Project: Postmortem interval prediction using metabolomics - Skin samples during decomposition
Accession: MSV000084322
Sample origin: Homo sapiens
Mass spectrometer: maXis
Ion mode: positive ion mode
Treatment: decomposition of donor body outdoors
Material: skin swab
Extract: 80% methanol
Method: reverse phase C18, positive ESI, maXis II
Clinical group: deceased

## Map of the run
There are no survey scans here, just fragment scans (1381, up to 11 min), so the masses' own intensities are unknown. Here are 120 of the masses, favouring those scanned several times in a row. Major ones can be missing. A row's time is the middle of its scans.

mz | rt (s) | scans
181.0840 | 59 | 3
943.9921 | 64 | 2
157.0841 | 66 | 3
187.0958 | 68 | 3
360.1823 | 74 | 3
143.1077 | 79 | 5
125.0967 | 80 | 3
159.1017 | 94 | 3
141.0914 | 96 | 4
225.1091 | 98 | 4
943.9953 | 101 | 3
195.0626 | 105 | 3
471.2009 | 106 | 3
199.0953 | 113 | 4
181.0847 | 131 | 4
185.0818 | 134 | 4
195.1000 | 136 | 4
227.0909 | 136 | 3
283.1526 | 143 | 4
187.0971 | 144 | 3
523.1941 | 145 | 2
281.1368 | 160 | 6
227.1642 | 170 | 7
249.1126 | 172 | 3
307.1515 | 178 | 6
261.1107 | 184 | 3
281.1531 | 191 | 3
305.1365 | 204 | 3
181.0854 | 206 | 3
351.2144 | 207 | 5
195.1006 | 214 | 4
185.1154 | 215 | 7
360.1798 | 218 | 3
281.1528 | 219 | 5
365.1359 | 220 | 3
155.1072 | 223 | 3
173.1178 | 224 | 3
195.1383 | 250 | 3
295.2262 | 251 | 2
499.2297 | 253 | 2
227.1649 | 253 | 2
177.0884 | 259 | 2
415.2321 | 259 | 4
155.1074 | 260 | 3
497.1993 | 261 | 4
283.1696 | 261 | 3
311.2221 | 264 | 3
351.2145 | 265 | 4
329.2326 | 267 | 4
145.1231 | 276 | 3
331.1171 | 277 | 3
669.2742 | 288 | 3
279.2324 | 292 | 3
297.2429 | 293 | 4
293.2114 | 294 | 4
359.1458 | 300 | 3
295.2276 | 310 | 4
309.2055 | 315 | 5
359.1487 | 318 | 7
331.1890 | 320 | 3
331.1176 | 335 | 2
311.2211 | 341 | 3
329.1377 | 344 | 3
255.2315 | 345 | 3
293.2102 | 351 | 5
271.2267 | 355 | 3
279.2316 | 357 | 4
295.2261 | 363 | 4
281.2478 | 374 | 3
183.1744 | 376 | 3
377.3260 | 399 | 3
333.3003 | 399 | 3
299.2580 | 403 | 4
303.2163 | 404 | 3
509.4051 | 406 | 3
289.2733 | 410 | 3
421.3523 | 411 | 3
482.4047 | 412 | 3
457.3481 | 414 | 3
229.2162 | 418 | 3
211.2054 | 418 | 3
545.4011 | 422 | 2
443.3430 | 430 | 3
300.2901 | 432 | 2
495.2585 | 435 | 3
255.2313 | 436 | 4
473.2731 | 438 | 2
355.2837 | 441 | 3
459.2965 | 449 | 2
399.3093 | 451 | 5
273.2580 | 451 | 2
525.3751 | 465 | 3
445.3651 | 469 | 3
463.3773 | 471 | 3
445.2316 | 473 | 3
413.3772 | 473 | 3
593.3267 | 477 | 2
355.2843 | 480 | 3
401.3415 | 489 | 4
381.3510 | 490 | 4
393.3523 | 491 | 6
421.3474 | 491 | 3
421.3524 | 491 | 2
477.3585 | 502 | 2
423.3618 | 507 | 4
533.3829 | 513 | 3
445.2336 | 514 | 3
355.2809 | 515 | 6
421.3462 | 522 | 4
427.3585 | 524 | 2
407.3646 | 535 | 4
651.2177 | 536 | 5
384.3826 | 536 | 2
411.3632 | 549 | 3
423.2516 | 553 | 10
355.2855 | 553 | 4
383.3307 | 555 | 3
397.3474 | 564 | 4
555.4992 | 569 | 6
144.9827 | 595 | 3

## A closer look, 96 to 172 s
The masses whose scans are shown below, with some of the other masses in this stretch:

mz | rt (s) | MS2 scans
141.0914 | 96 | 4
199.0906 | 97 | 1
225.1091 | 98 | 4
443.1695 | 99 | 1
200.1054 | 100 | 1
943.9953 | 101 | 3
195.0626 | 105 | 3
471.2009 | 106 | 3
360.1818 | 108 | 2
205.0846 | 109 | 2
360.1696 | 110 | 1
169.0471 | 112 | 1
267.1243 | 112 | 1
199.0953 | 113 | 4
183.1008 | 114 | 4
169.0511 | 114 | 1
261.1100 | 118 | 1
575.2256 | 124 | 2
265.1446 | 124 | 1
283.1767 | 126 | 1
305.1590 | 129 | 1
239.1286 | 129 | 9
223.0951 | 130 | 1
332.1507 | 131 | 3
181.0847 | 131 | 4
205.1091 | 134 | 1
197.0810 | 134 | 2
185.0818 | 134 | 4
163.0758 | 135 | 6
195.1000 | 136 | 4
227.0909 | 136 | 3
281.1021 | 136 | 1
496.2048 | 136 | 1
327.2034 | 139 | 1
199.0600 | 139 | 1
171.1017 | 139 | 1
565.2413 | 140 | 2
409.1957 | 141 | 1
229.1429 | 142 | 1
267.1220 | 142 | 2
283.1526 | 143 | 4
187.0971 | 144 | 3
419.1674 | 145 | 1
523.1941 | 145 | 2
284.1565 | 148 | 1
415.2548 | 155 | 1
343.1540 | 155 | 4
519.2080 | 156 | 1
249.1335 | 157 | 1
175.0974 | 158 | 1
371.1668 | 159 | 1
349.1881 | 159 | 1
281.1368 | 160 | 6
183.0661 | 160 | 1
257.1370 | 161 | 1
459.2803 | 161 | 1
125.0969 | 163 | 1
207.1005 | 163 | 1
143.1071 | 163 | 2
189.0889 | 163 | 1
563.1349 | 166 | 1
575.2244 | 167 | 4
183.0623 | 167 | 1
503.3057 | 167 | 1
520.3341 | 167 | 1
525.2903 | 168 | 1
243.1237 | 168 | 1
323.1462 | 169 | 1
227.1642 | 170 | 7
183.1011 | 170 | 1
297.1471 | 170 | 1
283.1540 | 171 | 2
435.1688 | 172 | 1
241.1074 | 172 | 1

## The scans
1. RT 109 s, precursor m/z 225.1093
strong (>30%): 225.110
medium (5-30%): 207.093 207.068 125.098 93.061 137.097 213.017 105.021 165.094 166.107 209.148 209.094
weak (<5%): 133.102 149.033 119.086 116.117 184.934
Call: Tentative composition C10H18NaO4+. The call may need more than this one scan.

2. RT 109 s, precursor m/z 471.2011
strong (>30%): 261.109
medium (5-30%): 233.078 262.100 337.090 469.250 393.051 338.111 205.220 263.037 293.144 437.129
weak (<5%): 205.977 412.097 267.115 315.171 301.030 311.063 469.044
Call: Ion C24H32NaO8+, likely [M+Na]+ of C24H32O8; structure open. A better scan would help confirm this.
Peaks: 315.171 = C21H24NaO+; 301.030 = C13H10NaO7+; 267.115 = C21H15+; 233.078 = C11H14NaO4+

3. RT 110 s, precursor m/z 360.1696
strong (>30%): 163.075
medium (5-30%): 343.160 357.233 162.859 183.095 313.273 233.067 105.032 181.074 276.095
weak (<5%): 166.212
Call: Candidate ion formulas, none certain: C20H27NO3P+, score 0.23.

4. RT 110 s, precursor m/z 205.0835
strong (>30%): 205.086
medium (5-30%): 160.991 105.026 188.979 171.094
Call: Tentative composition C12H13O3+. A better scan would help confirm this.

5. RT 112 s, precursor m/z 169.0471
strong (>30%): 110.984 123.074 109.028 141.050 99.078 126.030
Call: Tentative composition C8H9O4+. A better scan would help confirm this.

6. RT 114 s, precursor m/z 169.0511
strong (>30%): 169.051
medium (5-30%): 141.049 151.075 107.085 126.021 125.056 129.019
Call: Tentative composition C8H9O4+. A better scan would help confirm this.

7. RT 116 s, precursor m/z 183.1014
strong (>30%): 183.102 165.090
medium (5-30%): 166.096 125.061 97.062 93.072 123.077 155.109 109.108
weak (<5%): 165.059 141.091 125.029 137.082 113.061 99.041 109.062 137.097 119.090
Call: Composition C10H15O3+; not identified further. A better scan would help confirm this.

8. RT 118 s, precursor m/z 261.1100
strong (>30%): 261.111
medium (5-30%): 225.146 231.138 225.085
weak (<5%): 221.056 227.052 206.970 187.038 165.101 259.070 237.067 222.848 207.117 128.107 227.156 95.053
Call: Tentative composition C13H18NaO4+. Another ion of the same compound would help confirm this.

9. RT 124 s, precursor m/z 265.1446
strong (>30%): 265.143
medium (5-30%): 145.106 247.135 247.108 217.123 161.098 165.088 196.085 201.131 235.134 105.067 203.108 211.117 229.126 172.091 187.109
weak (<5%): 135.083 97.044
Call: Composition C15H21O4+; not identified further. A better scan would help confirm this.

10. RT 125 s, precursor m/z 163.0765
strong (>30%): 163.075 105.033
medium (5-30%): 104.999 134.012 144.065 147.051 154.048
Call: Composition C10H11O2+; not identified further. A better scan would help confirm this.
Possible structures (probability): 0.24 Benzoylacetone, CC(=O)CC(=O)c1ccccc1 as [M+H]+; 0.16 Allyl benzoate, C=CCOC(=O)c1ccccc1 as [M+H]+; 0.04 3-hydroxypropyl benzoate, O=C(OCCCO)c1ccccc1 as [M+H-H2O]+; 0.56 not listed
Peaks: 163.075 = precursor; 105.033 = C7H5O+

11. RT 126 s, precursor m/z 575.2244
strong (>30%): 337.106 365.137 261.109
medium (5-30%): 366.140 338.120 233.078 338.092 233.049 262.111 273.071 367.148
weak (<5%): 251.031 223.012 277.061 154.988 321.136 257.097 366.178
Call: Ion C31H36NaO9+, likely [M+Na]+ of C31H36O9; structure open. A better scan would help confirm this.
Peaks: 367.148 = C20H24NaO5+; 321.136 = C17H21O6+; 277.061 = C19H10NaO+; 261.109 = C13H18NaO4+; 251.031 = C13H8NaO4+; 233.078 = C11H14NaO4+

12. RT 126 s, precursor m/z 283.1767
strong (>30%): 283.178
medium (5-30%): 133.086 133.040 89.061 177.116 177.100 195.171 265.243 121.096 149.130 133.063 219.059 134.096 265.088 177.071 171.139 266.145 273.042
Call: Tentative composition C12H27O7+. A better scan would help confirm this.

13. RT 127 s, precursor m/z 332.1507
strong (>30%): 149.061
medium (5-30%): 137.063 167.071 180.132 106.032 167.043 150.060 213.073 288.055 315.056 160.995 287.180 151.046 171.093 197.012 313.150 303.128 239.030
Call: Composition C18H22NO5+; not identified further. A better scan would help confirm this.
Peaks: 167.071 = C9H11O3+; 149.061 = C9H9O2+

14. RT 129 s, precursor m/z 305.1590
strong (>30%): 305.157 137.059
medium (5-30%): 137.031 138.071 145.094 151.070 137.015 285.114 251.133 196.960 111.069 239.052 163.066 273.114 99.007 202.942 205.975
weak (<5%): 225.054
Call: Tentative composition C12H26NaO7+. Another ion of the same compound would help confirm this.

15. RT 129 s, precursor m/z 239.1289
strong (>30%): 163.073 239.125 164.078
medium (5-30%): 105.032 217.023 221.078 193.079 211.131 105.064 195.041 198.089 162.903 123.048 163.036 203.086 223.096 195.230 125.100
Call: Composition C13H19O4+; not identified further. A better scan would help confirm this. Much of the strong signal is not assigned to this ion.

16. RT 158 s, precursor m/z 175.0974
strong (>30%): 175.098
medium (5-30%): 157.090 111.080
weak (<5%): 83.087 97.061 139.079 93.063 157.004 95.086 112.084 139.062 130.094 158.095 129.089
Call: Composition C8H15O4+; not identified further. A better scan would help confirm this.

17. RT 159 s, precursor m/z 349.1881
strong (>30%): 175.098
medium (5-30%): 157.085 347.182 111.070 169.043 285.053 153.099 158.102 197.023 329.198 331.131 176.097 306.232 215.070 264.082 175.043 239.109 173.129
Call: Tentative composition C16H29O8+. A better scan would help confirm this.
Peaks: 175.098 = C8H15O4+; 157.085 = C8H13O3+

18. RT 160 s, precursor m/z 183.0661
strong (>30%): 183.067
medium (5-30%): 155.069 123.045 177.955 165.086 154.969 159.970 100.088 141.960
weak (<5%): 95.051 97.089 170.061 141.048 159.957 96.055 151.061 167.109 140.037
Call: Ion C9H11O4+, likely [M+H]+ of C9H10O4; structure open.

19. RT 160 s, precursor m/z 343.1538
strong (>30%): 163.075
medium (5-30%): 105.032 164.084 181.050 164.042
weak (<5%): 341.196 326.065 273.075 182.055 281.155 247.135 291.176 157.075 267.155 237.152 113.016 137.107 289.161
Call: [M+H]+ of C20H22O5; best candidate, uncertain: Di(propylene glycol) dibenzoate, CC(COCC(C)OC(=O)c1ccccc1)OC(=O)c1ccccc1.
Possible structures for C20H22O5 [M+H]+ (probability): 0.57 Di(propylene glycol) dibenzoate, CC(COCC(C)OC(=O)c1ccccc1)OC(=O)c1ccccc1; 0.11 2-(2-benzoyloxypropoxy)propyl benzoate, CC(COC(=O)c1ccccc1)OCC(C)OC(=O)c1ccccc1; 0.10 3-(3-benzoyloxypropoxy)propyl benzoate, O=C(OCCCOCCCOC(=O)c1ccccc1)c1ccccc1; 0.09 2-(1-benzoyloxypropan-2-yloxy)propyl benzoate, CC(COC(=O)c1ccccc1)OC(C)COC(=O)c1ccccc1; 0.13 not listed
Peaks: 181.050 = C9H9O4+; 163.075 = C10H11O2+; 105.032 = C7H5O+

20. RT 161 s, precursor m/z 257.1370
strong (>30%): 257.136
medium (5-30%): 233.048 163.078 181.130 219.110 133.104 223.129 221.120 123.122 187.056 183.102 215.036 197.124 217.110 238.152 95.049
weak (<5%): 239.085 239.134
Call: Tentative composition C13H21O5+. Another ion of the same compound would help confirm this.

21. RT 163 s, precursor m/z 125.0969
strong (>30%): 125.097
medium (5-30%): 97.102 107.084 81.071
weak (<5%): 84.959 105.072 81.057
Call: Composition C8H13O+; not identified further. A better scan would help confirm this.
Possible structures for C8H12O [M+H]+ (probability): 0.08 2,4-dimethylhexa-1,4-dien-3-one, C=C(C)C(=O)C(C)=CC; 0.03 2,6-Octadienal, CC=CCCC=CC=O; 0.89 not listed
Peaks: 125.097 = precursor; 97.102 = C7H13+; 81.071 = C6H9+

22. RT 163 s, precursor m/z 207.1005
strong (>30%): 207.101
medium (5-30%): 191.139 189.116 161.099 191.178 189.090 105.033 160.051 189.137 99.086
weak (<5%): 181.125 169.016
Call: Tentative composition C10H16NaO3+. Another ion of the same compound would help confirm this.

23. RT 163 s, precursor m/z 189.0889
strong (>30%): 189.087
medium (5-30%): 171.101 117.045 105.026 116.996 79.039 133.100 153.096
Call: Tentative composition C10H14NaO2+. Another ion of the same compound would help confirm this.

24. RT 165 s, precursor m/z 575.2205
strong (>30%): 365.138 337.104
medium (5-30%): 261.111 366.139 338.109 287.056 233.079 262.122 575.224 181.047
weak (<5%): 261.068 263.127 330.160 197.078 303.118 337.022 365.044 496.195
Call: Ion C31H36NaO9+, likely [M+Na]+ of C31H36O9; structure open.
Peaks: 575.224 = precursor; 181.047 = C7H10NaO4+

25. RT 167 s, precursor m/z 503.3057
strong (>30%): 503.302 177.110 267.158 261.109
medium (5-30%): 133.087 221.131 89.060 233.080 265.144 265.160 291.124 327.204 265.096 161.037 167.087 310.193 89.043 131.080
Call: [M+H]+ of C22H46O12, probably undecaethylene glycol, OCCOCCOCCOCCOCCOCCOCCOCCOCCOCCOCCO.
Possible structures for C22H46O12 [M+H]+ (probability): 0.83 undecaethylene glycol, OCCOCCOCCOCCOCCOCCOCCOCCOCCOCCOCCO; 0.17 not listed
Peaks: 503.302 = precursor; 327.204 = C14H31O8+; 267.158 = C15H23O4+; 265.160 = C19H21O+; 265.144 = C15H21O4+; 233.080 = C13H13O4+; 221.131 = C17H17+; 177.110 = C8H17O4+; 167.087 = C13H11+; 133.087 = C6H13O3+; 89.060 = C4H9O2+

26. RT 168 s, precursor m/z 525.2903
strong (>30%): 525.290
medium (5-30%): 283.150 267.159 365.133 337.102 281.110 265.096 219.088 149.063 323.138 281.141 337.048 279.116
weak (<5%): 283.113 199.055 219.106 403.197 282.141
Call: Comes out with scan 25, and together they fit one molecule, C22H46O12, as [M+H]+ there and [M+Na]+ here. The ion is then C22H46NaO12+.

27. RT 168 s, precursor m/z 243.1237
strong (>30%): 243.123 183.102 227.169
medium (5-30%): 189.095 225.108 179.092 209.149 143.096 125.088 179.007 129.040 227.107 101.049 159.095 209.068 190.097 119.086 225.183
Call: Tentative composition C12H19O5+. A better scan would help confirm this. Much of the strong signal is not assigned to this ion.

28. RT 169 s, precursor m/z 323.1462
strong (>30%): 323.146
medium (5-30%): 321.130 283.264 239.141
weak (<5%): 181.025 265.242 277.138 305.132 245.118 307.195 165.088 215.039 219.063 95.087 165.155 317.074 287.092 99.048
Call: Tentative composition C15H24NaO6+. The call may need more than this one scan.

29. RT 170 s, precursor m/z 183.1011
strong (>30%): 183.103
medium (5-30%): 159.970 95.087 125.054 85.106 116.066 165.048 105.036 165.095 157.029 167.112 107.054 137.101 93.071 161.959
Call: Tentative composition C10H15O3+. Much of the strong signal is not assigned to this ion.

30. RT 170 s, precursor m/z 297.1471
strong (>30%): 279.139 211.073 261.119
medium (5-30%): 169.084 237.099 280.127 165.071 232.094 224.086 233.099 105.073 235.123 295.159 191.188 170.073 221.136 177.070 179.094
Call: Tentative composition C19H21O3+. Much of the strong signal is not assigned to this ion.

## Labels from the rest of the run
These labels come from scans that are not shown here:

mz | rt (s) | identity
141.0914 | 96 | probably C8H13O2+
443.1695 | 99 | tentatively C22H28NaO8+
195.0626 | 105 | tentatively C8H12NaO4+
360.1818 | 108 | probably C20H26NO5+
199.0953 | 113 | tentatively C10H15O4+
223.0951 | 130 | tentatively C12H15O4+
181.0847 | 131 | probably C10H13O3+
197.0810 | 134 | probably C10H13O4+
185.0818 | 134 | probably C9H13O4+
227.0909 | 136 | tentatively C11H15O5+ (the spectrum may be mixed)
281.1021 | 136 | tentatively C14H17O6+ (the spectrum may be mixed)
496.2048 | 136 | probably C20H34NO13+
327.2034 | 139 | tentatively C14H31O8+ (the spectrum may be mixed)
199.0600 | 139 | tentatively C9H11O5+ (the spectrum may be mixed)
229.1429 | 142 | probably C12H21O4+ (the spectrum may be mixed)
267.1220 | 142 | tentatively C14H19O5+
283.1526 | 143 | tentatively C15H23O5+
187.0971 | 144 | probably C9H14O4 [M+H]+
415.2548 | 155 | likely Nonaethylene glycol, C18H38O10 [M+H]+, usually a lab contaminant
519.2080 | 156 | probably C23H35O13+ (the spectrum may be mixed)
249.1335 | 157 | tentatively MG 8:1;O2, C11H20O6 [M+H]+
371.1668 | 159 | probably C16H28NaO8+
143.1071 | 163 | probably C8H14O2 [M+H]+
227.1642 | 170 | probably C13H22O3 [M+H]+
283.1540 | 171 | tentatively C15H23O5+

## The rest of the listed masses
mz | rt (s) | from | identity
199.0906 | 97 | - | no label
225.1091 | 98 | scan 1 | tentatively C10H18NaO4+
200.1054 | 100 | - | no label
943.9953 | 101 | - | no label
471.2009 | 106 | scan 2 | probably C24H32O8 [M+Na]+
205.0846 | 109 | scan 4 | tentatively C12H13O3+
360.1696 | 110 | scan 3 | no label
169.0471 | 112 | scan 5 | tentatively C8H9O4+
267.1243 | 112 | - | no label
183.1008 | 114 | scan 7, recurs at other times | probably C10H15O3+ (perhaps background, or a peak's tail)
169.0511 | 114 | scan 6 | tentatively C8H9O4+
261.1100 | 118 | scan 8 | tentatively C13H18NaO4+
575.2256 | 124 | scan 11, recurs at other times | probably C31H36O9 [M+Na]+ (perhaps background, or a peak's tail)
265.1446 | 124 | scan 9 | probably C15H21O4+
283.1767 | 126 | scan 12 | tentatively C12H27O7+
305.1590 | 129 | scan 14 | tentatively C12H26NaO7+
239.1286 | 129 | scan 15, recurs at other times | probably C13H19O4+ (the spectrum may be mixed) (perhaps background, or a peak's tail)
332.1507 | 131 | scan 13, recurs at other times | probably C18H22NO5+ (perhaps background, or a peak's tail)
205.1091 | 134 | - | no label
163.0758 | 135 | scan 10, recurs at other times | probably C10H11O2+ (perhaps background, or a peak's tail)
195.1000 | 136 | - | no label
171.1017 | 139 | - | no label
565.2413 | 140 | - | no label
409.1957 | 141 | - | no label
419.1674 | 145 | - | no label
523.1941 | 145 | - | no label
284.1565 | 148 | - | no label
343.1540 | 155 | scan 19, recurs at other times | tentatively Di(propylene glycol) dibenzoate, C20H22O5 [M+H]+, usually a lab contaminant (perhaps background, or a peak's tail)
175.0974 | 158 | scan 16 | probably C8H15O4+
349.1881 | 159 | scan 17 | tentatively C16H29O8+
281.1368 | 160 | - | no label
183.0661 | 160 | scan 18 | probably C9H10O4 [M+H]+
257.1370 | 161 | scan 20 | tentatively C13H21O5+
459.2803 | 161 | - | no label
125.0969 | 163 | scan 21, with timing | probably [M+H-H2O]+ of the molecule that gives 143.1071 (C8H14O2)
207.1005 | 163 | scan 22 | tentatively C10H16NaO3+
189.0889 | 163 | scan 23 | tentatively C10H14NaO2+
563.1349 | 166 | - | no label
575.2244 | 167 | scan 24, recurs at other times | probably C31H36O9 [M+Na]+ (perhaps background, or a peak's tail)
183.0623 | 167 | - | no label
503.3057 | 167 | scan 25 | likely undecaethylene glycol, C22H46O12 [M+H]+, usually a lab contaminant
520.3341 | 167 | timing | probably [M+NH4]+ of the molecule that gives 503.3057 (likely undecaethylene glycol), usually a lab contaminant
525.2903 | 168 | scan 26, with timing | probably [M+Na]+ of the molecule that gives 503.3057 (likely undecaethylene glycol), usually a lab contaminant
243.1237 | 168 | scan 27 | tentatively C12H19O5+ (the spectrum may be mixed)
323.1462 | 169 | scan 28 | tentatively C15H24NaO6+
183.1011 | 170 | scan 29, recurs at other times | tentatively C10H15O3+ (the spectrum may be mixed) (perhaps background, or a peak's tail)
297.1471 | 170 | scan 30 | tentatively C19H21O3+ (the spectrum may be mixed)
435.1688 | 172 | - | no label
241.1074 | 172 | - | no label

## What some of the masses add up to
- At 163 s, 2 masses probably come from one molecule, C8H14O2: 143.1071 [M+H]+ and 125.0969 [M+H-H2O]+.
- At 167 s, 3 masses probably come from one molecule, likely undecaethylene glycol (C22H46O12), usually a lab contaminant: 503.3057 [M+H]+, 525.2903 [M+Na]+ and 520.3341 [M+NH4]+.